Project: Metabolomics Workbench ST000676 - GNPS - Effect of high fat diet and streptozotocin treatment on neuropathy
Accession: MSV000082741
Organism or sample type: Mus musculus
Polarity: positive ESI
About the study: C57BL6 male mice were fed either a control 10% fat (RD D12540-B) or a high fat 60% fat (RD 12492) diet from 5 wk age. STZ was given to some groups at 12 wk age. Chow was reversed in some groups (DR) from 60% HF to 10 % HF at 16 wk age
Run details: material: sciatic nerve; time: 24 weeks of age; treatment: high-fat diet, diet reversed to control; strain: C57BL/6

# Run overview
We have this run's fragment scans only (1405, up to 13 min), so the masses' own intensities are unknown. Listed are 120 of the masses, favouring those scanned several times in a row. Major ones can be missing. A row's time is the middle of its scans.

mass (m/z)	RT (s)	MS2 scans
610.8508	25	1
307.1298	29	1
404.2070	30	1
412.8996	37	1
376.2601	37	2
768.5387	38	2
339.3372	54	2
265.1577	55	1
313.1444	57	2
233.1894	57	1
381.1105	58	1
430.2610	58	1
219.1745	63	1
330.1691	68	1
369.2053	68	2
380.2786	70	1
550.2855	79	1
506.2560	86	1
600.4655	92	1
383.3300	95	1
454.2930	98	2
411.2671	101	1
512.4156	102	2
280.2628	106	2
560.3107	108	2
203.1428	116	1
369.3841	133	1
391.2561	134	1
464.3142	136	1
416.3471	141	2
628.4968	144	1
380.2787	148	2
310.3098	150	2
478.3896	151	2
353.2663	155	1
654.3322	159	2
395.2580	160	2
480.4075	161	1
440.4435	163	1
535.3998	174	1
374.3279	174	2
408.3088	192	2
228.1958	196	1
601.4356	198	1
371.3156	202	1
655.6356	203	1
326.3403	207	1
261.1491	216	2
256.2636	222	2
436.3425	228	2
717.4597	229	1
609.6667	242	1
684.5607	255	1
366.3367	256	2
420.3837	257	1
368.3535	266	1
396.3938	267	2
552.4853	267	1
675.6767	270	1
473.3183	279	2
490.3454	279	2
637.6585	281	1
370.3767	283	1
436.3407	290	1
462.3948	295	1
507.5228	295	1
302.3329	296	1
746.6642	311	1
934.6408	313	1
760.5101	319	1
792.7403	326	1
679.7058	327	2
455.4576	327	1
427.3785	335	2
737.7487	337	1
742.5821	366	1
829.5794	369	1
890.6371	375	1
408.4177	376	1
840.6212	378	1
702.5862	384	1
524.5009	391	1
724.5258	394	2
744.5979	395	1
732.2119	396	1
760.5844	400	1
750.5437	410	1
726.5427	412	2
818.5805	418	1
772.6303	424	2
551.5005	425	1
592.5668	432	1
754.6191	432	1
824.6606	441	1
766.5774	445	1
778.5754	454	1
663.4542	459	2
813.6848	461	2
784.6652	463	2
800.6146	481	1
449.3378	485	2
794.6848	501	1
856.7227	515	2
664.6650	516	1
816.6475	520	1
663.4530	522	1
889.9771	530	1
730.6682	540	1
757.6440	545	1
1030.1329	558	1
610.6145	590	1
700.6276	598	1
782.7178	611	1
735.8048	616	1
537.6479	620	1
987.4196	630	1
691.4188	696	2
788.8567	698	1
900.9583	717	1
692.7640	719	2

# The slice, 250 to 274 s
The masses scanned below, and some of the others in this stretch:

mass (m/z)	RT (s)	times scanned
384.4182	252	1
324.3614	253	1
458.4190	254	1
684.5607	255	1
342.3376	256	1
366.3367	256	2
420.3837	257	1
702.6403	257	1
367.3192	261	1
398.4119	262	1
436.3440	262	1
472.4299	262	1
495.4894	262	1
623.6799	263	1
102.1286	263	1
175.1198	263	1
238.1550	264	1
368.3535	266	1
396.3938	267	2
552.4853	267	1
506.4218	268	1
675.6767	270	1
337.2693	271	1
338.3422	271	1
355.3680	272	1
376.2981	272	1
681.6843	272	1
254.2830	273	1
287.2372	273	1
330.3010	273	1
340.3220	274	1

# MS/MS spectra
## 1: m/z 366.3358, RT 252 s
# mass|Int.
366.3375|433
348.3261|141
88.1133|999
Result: Composition C23H44NO2+; not identified further.
Chance of each structure for C23H43NO2 [M+H]+:
N-pentyl-11-[(2S,3R)-3-pentyloxiran-2-yl]undec-9-enamide, CCCCCNC(=O)CCCCCCCC=CCC1OC1CCCCC (25%)
none of these (75%)
Peak assignments:
366.3375 = C23H44NO2+ precursor
348.3261 = C23H42NO+ (loss of H2O)
88.1133 = C5H14N+

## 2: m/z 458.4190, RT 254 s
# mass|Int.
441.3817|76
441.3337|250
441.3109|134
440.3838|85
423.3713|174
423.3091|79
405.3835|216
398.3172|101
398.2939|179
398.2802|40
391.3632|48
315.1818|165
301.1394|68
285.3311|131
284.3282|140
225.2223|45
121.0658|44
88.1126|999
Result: By mass alone: 88.1126 C5H14N+. Formula candidates: C27H56NO4+, score 0.19.

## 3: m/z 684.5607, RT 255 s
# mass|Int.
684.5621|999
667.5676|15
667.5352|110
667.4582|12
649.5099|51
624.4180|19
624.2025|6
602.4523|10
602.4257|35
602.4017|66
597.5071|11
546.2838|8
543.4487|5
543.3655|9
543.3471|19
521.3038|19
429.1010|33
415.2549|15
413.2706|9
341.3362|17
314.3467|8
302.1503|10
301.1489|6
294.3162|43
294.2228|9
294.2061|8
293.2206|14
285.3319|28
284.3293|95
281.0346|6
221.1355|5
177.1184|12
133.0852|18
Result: Best ion formula, uncertain: C36H78NO10+. This scan alone may not settle the call.

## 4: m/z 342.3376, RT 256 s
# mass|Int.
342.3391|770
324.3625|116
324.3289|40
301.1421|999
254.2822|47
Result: Best ion formula, uncertain: C21H44NO2+. This scan alone may not settle the call.

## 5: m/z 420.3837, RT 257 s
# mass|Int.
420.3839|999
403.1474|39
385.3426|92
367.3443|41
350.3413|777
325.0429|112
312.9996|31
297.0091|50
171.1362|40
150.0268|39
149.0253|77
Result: Best ion formula, uncertain: C27H50NO2+. This scan alone may not settle the call.
Chance of each structure for C27H46O2 [M+NH4]+:
7alpha-Hydroxycholesterol, CC(C)CCCC(C)C1CCC2C3C(O)C=C4CC(O)CCC4(C)C3CCC12C (12%)
25-Hydroxycholesterol, CC(CCCC(C)(C)O)C1CCC2C3CC=C4CC(O)CCC4(C)C3CCC12C (3%)
none of these (85%)
Peak assignments:
420.3839 = C27H50NO2+ precursor
350.3413 = C23H44NO+ (loss of C4H6O)

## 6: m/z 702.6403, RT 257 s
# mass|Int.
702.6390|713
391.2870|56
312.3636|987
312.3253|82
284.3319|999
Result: Formula candidates: C45H84NO4+, score 0.88. Assuming C45H84NO4+: peaks explained: 391.2870 C24H39O4+, 312.3636 C21H46N+, 312.3253 C20H42NO+, 284.3319 C19H42N+.

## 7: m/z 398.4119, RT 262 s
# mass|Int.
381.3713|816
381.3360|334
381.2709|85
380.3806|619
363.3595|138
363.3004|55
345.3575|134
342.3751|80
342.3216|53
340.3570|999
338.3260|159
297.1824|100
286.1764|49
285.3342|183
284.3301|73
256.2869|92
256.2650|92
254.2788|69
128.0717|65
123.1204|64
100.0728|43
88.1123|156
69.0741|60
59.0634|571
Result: By mass alone: 128.0717 C6H10NO2+, 88.1123 C5H14N+.

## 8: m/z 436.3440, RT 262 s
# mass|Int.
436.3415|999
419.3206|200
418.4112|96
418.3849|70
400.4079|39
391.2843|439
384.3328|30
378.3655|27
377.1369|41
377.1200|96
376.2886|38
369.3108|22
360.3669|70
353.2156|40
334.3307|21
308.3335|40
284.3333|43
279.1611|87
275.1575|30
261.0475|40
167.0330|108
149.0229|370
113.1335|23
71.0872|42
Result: Likely formula C26H42O4 ([M+NH4]+, ion C26H46NO4+). Class: Benzene and substituted derivatives. This scan alone may not settle the call.
Peak assignments:
436.3415 = C26H46NO4+ precursor
391.2843 = C24H39O4+ (loss of C2H7N)
308.3335 = C21H42N+ (loss of C5H4O4)
284.3333 = C19H42N+ (loss of C7H4O4)
279.1611 = C16H23O4+ (loss of C10H23N)
167.0330 = C8H7O4+
149.0229 = C8H5O3+
113.1335 = C8H17+

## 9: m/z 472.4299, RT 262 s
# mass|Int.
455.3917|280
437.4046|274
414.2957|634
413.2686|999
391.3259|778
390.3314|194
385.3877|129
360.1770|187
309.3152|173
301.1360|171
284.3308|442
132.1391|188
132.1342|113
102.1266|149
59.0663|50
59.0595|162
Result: By mass alone: 132.1391 C7H18NO+, 59.0595 C2H7N2+.

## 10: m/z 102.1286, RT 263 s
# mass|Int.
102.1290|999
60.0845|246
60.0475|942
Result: Best ion formula, uncertain: C6H16N+.

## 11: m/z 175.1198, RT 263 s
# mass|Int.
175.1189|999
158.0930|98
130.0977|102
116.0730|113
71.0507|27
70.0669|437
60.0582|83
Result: Best ion formula, uncertain: C6H15N4O2+. This scan alone may not settle the call.

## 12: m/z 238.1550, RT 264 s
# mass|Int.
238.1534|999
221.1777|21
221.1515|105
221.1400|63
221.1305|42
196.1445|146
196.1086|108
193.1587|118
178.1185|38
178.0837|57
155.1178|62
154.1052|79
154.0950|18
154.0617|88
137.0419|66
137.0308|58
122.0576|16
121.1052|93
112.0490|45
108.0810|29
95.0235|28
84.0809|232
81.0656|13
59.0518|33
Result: Precursor loses C2H2O to 196.1445, C3H6 to 196.1086. Formula candidates: C12H20N3O2+, score 0.86. Assuming C12H20N3O2+: assigned product ions: 196.1445 C10H18N3O+, 196.1086 C9H14N3O2+, 155.1178 C8H15N2O+, 154.0617 C6H8N3O2+, 108.0810 C7H10N+, 95.0235 C4H3N2O+, 84.0809 C5H10N+.

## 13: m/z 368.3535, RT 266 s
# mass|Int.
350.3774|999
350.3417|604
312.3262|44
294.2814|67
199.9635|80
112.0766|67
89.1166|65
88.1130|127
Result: Likely formula C23H45NO2 ([M+H]+, ion C23H46NO2+).

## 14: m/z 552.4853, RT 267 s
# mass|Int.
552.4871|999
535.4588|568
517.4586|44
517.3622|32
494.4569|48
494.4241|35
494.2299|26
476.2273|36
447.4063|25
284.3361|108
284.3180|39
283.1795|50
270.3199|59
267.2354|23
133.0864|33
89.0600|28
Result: Likely formula C30H62O7 ([M+NH4]+, ion C30H66NO7+). This scan alone may not settle the call.
Chance of each structure for C30H62O7 [M+NH4]+:
CCCCCCCCCCCCCCCCCCOCCOCCOCCOCCOCCOCCO (44%)
none of these (56%)
Peak assignments:
552.4871 = C30H66NO7+ precursor
535.4588 = C30H63O7+ (loss of NH3)
447.4063 = C26H55O5+ (loss of C4H11NO2)

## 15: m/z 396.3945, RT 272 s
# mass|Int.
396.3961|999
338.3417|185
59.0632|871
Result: Best ion formula, uncertain: C24H50N3O+. This ion alone may not settle the call.

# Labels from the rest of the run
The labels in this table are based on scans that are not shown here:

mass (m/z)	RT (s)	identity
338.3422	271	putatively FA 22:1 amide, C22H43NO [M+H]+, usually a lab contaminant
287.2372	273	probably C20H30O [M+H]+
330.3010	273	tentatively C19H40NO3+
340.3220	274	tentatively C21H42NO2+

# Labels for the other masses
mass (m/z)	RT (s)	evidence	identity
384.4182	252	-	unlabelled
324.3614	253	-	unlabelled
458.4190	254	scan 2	unlabelled
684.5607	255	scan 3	tentatively C36H78NO10+
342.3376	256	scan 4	tentatively C21H44NO2+
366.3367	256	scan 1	C23H44NO2+
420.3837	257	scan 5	tentatively C27H50NO2+
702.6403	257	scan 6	unlabelled
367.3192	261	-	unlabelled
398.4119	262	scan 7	unlabelled
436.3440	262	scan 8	probably C26H42O4 [M+NH4]+
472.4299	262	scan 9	unlabelled
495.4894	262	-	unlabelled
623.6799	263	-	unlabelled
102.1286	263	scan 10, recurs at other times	tentatively C6H16N+ (perhaps background, or a peak's tail)
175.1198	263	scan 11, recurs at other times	tentatively C6H15N4O2+ (perhaps background, or a peak's tail)
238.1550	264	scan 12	unlabelled
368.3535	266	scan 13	probably C23H45NO2 [M+H]+
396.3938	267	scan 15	tentatively C24H50N3O+
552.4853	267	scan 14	probably C30H62O7 [M+NH4]+
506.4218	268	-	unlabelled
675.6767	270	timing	probably [2M+H]+ of the molecule that gives 338.3422 (putatively FA 22:1 amide), usually a lab contaminant
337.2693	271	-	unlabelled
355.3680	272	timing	probably [M+NH4]+ of the molecule that gives 338.3422 (putatively FA 22:1 amide), usually a lab contaminant
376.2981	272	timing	probably [M+K]+ of the molecule that gives 338.3422 (putatively FA 22:1 amide), usually a lab contaminant
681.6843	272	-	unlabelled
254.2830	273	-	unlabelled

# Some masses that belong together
- At 271 s, 4 masses probably come from one molecule, putatively FA 22:1 amide (C22H43NO), usually a lab contaminant: 338.3422 [M+H]+, 355.3680 [M+NH4]+, 376.2981 [M+K]+ and 675.6767 [2M+H]+.